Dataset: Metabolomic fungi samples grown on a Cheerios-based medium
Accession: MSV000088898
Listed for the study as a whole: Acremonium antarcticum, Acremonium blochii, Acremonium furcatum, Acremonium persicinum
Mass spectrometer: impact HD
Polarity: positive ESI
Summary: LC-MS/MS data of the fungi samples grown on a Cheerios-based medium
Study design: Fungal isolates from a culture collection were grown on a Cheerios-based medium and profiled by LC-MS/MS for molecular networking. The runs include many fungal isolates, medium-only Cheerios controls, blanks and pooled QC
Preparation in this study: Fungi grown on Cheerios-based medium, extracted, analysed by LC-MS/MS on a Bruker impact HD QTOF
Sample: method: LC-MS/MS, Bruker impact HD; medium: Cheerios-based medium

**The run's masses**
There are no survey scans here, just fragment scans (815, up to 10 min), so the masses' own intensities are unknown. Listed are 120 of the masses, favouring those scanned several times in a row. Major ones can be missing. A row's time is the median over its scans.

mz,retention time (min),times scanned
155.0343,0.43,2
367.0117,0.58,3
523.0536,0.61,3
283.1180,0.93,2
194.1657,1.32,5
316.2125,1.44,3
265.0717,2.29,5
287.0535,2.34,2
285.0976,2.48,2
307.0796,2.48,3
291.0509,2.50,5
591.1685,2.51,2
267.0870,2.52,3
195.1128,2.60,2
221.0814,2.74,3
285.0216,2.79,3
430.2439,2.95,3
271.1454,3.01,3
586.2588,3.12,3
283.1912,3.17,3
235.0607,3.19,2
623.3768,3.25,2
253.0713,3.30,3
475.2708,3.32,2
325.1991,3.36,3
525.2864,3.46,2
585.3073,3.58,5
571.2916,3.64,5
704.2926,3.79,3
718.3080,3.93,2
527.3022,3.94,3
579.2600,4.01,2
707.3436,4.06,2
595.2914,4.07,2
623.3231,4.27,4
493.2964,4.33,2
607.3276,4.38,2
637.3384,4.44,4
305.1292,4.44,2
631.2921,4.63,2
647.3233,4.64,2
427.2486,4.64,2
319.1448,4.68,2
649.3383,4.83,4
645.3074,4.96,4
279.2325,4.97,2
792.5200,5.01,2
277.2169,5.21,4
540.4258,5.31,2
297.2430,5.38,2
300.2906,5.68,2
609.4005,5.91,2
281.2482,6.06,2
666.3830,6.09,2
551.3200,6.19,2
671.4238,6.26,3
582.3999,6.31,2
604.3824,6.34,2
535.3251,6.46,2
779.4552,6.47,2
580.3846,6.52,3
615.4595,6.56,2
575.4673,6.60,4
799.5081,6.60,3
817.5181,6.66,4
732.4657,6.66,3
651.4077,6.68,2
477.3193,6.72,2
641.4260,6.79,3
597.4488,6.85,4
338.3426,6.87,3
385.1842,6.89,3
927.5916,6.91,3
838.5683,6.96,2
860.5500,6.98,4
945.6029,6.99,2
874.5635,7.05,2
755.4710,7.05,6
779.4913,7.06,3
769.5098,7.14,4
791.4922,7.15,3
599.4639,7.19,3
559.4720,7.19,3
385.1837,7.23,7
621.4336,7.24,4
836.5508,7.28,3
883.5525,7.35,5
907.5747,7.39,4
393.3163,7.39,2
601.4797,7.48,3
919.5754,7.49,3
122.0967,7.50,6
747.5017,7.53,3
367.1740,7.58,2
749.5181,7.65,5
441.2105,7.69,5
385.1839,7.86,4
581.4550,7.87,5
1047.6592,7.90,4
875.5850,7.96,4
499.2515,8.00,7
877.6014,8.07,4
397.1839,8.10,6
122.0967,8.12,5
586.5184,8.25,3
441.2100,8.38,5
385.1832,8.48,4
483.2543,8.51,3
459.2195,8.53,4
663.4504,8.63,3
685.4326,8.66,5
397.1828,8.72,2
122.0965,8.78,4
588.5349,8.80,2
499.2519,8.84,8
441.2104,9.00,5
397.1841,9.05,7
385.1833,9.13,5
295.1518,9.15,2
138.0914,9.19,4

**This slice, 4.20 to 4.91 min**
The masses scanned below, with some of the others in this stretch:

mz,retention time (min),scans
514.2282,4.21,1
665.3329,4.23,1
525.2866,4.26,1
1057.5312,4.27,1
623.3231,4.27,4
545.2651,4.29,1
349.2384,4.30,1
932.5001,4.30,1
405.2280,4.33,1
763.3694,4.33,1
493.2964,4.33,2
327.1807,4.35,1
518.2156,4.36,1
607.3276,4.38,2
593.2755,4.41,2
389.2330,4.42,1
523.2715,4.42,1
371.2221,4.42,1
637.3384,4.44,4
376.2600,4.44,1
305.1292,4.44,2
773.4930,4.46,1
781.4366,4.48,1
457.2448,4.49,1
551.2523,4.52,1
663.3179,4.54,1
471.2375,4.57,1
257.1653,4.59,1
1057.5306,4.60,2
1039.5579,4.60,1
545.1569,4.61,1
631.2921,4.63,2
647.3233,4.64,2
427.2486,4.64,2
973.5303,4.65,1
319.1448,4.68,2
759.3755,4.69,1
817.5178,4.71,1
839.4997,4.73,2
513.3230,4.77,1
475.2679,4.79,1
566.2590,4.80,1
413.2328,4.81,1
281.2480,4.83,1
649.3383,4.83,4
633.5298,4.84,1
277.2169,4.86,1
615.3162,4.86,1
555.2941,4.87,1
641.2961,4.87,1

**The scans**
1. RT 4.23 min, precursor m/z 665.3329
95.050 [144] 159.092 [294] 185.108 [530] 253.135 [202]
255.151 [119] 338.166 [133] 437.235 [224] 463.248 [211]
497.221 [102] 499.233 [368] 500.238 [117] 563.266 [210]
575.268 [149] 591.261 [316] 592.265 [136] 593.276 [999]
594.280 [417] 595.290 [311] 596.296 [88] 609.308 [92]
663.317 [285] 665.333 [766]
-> Low-mass fragments fit 159.092 C10H11N2+. Often a marker: 159.092 (tryptophan immonium); isomers are possible.

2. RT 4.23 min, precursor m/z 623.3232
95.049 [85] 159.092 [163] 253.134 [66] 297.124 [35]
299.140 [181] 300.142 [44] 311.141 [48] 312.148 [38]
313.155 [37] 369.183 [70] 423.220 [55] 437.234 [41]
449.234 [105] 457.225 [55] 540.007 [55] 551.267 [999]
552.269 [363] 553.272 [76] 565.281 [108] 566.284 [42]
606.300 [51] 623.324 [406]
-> Low-mass fragments fit 159.092 C10H11N2+, 95.049 C6H7O+. Often a marker: 159.092 (tryptophan immonium); isomers are possible.

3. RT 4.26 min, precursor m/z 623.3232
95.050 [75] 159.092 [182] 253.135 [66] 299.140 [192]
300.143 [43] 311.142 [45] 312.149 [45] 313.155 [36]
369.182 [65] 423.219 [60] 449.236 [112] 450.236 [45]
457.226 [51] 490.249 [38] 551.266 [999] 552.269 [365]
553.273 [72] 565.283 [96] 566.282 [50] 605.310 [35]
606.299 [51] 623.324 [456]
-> Low-mass fragments fit 159.092 C10H11N2+, 95.050 C6H7O+. Often a marker: 159.092 (tryptophan immonium); isomers are possible.

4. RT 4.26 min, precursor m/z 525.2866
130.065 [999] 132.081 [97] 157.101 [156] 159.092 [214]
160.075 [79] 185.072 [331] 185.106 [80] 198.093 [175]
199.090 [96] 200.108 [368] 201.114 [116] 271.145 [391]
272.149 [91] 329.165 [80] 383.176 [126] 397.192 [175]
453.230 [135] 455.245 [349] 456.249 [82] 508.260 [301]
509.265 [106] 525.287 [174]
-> Precursor loses NH3 to 508.260. Low-mass fragments fit 159.092 C10H11N2+, 132.081 C9H10N+, 130.065 C9H8N+. Often a marker: 159.092 (tryptophan immonium), 130.065 (indole methylene); isomers are possible. Tentative formulas, best first: C24H41N6O5S+ 0.26.

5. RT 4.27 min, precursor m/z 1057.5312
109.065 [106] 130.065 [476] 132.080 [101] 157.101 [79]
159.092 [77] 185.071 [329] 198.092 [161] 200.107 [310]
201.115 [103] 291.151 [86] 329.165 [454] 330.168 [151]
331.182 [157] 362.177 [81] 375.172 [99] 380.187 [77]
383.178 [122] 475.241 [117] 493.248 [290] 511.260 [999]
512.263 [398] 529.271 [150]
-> Low-mass fragments fit 157.101 C12H13+, 130.065 C9H8N+, 109.065 C7H9O+. Often a marker: 130.065 (indole methylene); isomers are possible.

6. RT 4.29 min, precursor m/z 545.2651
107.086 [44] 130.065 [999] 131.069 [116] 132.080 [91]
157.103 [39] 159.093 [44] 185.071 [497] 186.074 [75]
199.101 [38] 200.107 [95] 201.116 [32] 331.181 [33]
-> Ion formula C32H37N2O6+; adduct and structure open. Confidence 0.93.
Assigned peaks: 107.086 C8H11+; 130.065 C9H8N+; 159.093 C10H11N2+; 185.071 C11H9N2O+; 200.107 C13H14NO+

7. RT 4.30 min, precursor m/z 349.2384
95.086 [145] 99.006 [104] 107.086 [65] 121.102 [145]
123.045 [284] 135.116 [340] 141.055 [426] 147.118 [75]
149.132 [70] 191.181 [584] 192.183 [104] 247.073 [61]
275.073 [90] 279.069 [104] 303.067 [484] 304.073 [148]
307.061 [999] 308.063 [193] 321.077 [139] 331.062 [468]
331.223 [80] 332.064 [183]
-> Ion C21H33O4+, likely [M+H]+ of C21H32O4; structure open. Much of the strong signal is not assigned to this ion.

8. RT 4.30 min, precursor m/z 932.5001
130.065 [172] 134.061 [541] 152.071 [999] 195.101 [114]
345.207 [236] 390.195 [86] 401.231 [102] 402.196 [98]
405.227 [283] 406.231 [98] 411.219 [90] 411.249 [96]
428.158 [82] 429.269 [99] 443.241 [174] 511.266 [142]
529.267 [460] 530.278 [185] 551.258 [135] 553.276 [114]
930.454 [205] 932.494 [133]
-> [M+H]+ of C49H73NO16; a weak lead is monodeglucosyl avenacin A-1, CNc1ccccc1C(=O)OC1CC2(C)C(O)CC3(C)C4(C)CCC5C(C)(CO)C(OC6OCC(O)C(O)C6OC6OC(CO)C(O)C(O)C6O)CCC5(C)C4CC4OC43C2CC1(C)C=O or something close to it. This scan alone may not settle the call. Confidence 0.51.
Candidates for C49H73NO16 [M+H]+, with the chance of each: 0.10 monodeglucosyl avenacin A-1, CNc1ccccc1C(=O)OC1CC2(C)C(O)CC3(C)C4(C)CCC5C(C)(CO)C(OC6OCC(O)C(O)C6OC6OC(CO)C(O)C(O)C6O)CCC5(C)C4CC4OC43C2CC1(C)C=O; 0.05 CNc1ccccc1C(=O)OC1CC2(C)C(O)CC3(C)C4(C)CCC5C(C)(CO)C(OC6OCC(OC7OC(CO)C(O)C(O)C7O)C(O)C6O)CCC5(C)C4CC4OC43C2CC1(C)C=O; 0.04 CNc1ccccc1C(=O)OC1CC2(C)C(O)CC3(C)C4(C)CCC5C(C)(C)C(OC6OCC(O)C(O)C6OC6OC(CO)C(O)C(O)C6O)CCC5(C)C4CC4OC43C2(O)CC1(C)C=O (in silico); 0.81 not listed
Assigned peaks: 130.065 C9H8N+; 134.061 C8H8NO+; 152.071 C8H10NO2+; 345.207 C21H29O4+; 405.227 C23H33O6+; 411.219 C25H31O5+; 511.266 C37H35O2+; 529.267 C26H41O11+; 530.278 C29H40NO8+; 551.258 C21H43O16+; 553.276 C24H43NO13+•; 932.494 C49H74NO16+ precursor

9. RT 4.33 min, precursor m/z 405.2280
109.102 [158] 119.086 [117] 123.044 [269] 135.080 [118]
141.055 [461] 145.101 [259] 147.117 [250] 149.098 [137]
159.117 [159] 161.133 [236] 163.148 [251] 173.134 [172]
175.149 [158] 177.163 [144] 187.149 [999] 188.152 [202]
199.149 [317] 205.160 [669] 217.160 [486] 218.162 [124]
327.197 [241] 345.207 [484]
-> Ion formula C23H33O6+; adduct and structure open. Confidence 1.00.
Assigned peaks: 109.102 C8H13+; 119.086 C9H11+; 141.055 C7H9O3+; 147.117 C11H15+; 159.117 C12H15+; 161.133 C12H17+; 163.148 C12H19+; 173.134 C13H17+; 175.149 C13H19+; 187.149 C14H19+; 199.149 C15H19+; 205.160 C14H21O+; 217.160 C15H21O+; 327.197 C21H27O3+; 345.207 C21H29O4+

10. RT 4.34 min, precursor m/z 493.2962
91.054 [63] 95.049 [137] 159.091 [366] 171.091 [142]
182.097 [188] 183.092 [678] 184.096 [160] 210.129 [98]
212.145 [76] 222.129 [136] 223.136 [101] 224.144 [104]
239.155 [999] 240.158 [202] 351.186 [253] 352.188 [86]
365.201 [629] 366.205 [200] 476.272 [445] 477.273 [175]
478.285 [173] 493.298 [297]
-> Low-mass fragments fit 95.049 C6H7O+, 91.054 C7H7+.

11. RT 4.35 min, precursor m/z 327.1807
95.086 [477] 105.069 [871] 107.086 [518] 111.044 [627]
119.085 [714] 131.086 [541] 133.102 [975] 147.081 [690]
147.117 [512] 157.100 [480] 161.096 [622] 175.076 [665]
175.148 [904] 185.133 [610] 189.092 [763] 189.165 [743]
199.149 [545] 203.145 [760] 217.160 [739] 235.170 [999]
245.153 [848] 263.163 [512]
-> Ion C17H27O6+, likely [M+H]+ of C17H26O6; structure open. Confidence 0.83.
Candidates for C17H26O6 [M+H]+, with the chance of each: 0.29 2-(1-carboxyundec-10-enyl)-5-oxooxolane-2-carboxylic acid, C=CCCCCCCCCC(C(=O)O)C1(C(=O)O)CCC(=O)O1; 0.04 CCCCCCC1C=CC(C(C)C(=O)O)C(C(=O)O)C1C(=O)O; 0.03 CCCCCCC1C=CC(CCC(=O)O)C(C(=O)O)C1C(=O)O; 0.64 not listed
Assigned peaks: 95.086 C7H11+; 105.069 C8H9+; 107.086 C8H11+; 111.044 C6H7O2+; 119.085 C9H11+; 131.086 C10H11+; 133.102 C10H13+; 147.081 C10H11O+; 147.117 C11H15+; 161.096 C11H13O+; 175.076 C11H11O2+; 175.148 C13H19+; 185.133 C14H17+; 189.165 C14H21+; 199.149 C15H19+; 217.160 C15H21O+; 235.170 C15H23O2+

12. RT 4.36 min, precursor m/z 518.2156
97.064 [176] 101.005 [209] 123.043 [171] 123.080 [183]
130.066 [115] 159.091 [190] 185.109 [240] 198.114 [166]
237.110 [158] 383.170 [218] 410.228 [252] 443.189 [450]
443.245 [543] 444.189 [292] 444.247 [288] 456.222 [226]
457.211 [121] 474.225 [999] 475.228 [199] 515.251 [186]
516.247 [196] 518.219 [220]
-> Ion formula C28H33NNaO7+; adduct and structure open. This scan alone may not settle the call.

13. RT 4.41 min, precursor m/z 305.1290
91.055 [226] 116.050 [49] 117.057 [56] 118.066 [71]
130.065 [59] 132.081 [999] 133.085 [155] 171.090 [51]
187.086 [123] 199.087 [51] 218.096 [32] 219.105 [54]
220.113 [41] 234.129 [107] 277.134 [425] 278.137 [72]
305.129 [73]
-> Ion formula C19H17N2O2+; adduct and structure open. Confidence 0.98.
Assigned peaks: 91.055 C7H7+; 116.050 C8H6N+; 118.066 C8H8N+; 130.065 C9H8N+; 132.081 C9H10N+; 187.086 C11H11N2O+; 199.087 C12H11N2O+; 220.113 C16H14N+; 234.129 C17H16N+; 277.134 C18H17N2O+; 305.129 C19H17N2O2+ precursor

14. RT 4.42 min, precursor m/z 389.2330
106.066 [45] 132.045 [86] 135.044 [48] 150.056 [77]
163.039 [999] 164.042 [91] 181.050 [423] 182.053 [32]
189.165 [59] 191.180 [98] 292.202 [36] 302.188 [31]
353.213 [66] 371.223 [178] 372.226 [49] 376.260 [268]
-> [M+H]+ of C23H32O5; a weak lead is Mer-NF5003E, CC1CCC2C(C)(C)C(O)CCC2(C)C12Cc1c(O)cc(CO)c(C=O)c1O2 or something close to it. Confidence 0.60.
Candidates for C23H32O5 [M+H]+, with the chance of each: 0.35 Mer-NF5003E, CC1CCC2C(C)(C)C(O)CCC2(C)C12Cc1c(O)cc(CO)c(C=O)c1O2; 0.19 Myrothecisin D, CC1CCC2C(=CCC(O)C2(C)C)C1(C)Cc1c(O)cc(CO)c(C=O)c1O; 0.13 CC1CCC2C(C)(C)C(O)CCC2(C)C12Cc1c(cc(CO)c(C=O)c1O)O2; 0.33 not listed
Assigned peaks: 135.044 C8H7O2+; 163.039 C9H7O3+; 181.050 C9H9O4+; 189.165 C14H21+; 191.180 C14H23+; 353.213 C23H29O3+; 371.223 C23H31O4+

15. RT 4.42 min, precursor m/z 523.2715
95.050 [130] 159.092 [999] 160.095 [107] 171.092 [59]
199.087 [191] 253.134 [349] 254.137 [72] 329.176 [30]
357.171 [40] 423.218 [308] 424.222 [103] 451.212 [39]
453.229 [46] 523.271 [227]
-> Low-mass fragments fit 171.092 C11H11N2+, 159.092 C10H11N2+, 95.050 C6H7O+. Often a marker: 159.092 (tryptophan immonium); isomers are possible.

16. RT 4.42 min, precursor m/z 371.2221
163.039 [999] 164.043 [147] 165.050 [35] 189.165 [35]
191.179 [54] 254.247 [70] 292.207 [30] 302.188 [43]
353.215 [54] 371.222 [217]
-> Comes out with scan 14, and the two masses fit one molecule, C23H32O5, as [M+H]+ there and [M+H-H2O]+ here. [M+H-H2O]+ of C23H32O5; a weak lead is Mer-NF5003E, CC1CCC2C(C)(C)C(O)CCC2(C)C12Cc1c(O)cc(CO)c(C=O)c1O2 or something close to it. Confidence 0.51.
Assigned peaks: 163.039 C9H7O3+; 191.179 C14H23+; 371.222 C23H31O4+ precursor

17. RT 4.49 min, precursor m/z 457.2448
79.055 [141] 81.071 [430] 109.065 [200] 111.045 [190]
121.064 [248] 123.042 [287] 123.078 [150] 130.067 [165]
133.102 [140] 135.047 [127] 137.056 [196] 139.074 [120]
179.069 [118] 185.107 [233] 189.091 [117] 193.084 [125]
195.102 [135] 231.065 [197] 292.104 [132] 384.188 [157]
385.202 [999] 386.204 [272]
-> Low-mass fragments fit 133.102 C10H13+, 111.045 C6H7O2+, 109.065 C7H9O+, 81.071 C6H9+, 79.055 C6H7+.

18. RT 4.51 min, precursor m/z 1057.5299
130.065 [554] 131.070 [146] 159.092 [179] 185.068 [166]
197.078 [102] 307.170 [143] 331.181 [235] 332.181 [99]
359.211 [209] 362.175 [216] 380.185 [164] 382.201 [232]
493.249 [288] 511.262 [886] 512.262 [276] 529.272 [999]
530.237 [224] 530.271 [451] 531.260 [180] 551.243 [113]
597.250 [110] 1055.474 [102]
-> Low-mass fragments fit 159.092 C10H11N2+, 130.065 C9H8N+. Often a marker: 159.092 (tryptophan immonium), 130.065 (indole methylene); isomers are possible.

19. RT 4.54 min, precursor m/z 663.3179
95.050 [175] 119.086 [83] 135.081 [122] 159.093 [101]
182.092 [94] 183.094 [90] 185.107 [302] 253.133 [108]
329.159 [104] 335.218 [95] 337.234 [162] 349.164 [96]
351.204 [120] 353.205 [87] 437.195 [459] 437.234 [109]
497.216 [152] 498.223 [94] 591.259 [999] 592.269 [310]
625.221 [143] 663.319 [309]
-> Low-mass fragments fit 135.081 C9H11O+, 119.086 C9H11+, 95.050 C6H7O+.

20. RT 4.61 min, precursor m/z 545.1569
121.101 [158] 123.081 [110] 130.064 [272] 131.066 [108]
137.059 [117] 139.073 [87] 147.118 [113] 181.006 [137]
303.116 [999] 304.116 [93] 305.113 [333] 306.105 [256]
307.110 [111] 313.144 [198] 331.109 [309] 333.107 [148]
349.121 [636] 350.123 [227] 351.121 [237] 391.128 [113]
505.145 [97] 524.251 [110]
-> Low-mass fragments fit 123.081 C8H11O+, 121.101 C9H13+.

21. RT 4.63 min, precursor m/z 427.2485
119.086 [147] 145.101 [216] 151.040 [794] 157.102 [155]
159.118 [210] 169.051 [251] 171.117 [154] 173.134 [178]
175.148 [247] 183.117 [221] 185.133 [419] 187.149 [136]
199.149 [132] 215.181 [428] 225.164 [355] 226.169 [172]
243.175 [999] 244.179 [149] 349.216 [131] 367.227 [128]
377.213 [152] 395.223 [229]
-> Ion formula C26H35O5+; adduct and structure open. Confidence 0.99.
Assigned peaks: 119.086 C9H11+; 145.101 C11H13+; 151.040 C8H7O3+; 157.102 C12H13+; 159.118 C12H15+; 169.051 C8H9O4+; 171.117 C13H15+; 173.134 C13H17+; 175.148 C13H19+; 183.117 C14H15+; 185.133 C14H17+; 187.149 C14H19+; 199.149 C15H19+; 215.181 C16H23+; 225.164 C17H21+; 243.175 C17H23O+; 367.227 C24H31O3+; 377.213 C25H29O3+; 395.223 C25H31O4+

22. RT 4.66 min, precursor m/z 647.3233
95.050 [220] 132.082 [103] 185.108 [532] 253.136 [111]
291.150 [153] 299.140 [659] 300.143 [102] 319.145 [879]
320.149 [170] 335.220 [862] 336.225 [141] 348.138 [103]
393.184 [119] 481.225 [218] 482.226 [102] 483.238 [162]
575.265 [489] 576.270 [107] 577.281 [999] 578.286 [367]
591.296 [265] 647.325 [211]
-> Low-mass fragments fit 132.082 C9H10N+, 95.050 C6H7O+.

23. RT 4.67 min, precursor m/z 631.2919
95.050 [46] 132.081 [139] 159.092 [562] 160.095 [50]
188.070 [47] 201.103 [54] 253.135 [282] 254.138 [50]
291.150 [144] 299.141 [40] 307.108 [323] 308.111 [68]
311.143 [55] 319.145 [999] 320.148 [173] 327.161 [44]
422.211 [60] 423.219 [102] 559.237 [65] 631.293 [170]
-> Low-mass fragments fit 159.092 C10H11N2+, 132.081 C9H10N+. Often a marker: 159.092 (tryptophan immonium); isomers are possible.

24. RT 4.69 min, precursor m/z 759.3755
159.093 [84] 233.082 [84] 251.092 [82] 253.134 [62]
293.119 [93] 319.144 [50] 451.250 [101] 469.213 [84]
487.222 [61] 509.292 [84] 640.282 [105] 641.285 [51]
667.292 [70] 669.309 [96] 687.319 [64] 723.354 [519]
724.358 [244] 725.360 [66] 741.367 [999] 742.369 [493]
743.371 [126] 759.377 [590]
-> Precursor loses H2O to 741.367, 2 H2O to 723.354.

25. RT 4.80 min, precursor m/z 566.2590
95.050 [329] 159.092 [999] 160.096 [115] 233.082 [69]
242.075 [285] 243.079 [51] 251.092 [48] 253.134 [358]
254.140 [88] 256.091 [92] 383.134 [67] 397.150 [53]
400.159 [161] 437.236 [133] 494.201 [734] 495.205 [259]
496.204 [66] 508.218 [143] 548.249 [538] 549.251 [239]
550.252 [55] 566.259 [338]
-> Precursor loses H2O to 548.249. Low-mass fragments fit 159.092 C10H11N2+, 95.050 C6H7O+. Often a marker: 159.092 (tryptophan immonium); isomers are possible.

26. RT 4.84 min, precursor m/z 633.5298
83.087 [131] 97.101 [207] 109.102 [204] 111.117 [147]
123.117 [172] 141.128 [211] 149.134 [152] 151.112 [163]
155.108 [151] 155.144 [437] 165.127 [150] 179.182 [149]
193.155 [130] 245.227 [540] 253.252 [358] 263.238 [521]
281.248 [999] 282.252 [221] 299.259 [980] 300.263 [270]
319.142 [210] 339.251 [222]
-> Ion formula C36H73O8+; adduct and structure open. Confidence 0.99.
Assigned peaks: 83.087 C6H11+; 97.101 C7H13+; 109.102 C8H13+; 111.117 C8H15+; 123.117 C9H15+; 141.128 C9H17O+; 149.134 C11H17+; 151.112 C10H15O+; 155.144 C10H19O+; 245.227 C18H29+; 263.238 C18H31O+; 281.248 C18H33O2+; 299.259 C18H35O3+

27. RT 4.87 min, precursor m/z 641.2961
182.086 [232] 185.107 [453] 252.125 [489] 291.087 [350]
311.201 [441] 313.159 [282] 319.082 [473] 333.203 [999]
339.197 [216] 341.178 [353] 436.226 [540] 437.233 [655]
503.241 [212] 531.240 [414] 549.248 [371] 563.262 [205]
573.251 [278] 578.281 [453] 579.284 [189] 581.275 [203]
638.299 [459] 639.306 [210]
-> Precursor loses C2H4O2 to 581.275.

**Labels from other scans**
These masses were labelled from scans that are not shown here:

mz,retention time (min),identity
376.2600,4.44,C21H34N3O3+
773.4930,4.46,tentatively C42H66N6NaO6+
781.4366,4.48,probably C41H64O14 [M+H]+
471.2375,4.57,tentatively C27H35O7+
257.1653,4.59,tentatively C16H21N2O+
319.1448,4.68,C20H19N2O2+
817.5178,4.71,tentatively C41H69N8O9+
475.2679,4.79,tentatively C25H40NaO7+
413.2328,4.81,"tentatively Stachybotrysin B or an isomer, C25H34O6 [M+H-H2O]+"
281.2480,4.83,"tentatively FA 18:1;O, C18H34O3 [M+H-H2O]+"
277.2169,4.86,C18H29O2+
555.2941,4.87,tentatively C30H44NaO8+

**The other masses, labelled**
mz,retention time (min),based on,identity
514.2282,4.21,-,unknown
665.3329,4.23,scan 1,unknown
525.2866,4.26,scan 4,unknown
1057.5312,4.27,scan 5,unknown
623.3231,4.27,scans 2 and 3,unknown
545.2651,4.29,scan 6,C32H37N2O6+
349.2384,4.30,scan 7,probably C21H32O4 [M+H]+ (the spectrum may be mixed)
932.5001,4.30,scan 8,"tentatively monodeglucosyl avenacin A-1 or an isomer, C49H73NO16 [M+H]+"
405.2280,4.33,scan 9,C23H33O6+
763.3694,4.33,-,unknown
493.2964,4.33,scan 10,unknown
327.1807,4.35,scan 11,probably C17H26O6 [M+H]+
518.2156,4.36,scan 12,probably C28H33NNaO7+
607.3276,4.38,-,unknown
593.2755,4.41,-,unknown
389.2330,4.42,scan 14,"tentatively Mer-NF5003E or an isomer, C23H32O5 [M+H]+"
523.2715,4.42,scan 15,unknown
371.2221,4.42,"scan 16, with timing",probably [M+H-H2O]+ of the molecule that gives 389.2330 (tentatively Mer-NF5003E or an isomer)
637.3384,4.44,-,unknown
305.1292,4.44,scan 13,C19H17N2O2+
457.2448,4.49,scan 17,unknown
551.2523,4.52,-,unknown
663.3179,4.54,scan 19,unknown
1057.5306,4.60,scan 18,unknown
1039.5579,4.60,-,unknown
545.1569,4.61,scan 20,unknown
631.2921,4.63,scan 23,unknown
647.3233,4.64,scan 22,unknown
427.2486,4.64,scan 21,C26H35O5+
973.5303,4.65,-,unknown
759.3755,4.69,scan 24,unknown
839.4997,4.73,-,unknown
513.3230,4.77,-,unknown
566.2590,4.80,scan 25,unknown
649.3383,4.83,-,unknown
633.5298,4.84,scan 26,C36H73O8+
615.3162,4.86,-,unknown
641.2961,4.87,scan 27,unknown

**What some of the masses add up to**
- At 4.42 min, 2 masses probably come from one molecule, tentatively Mer-NF5003E or an isomer (C23H32O5): 389.2330 [M+H]+ and 371.2221 [M+H-H2O]+.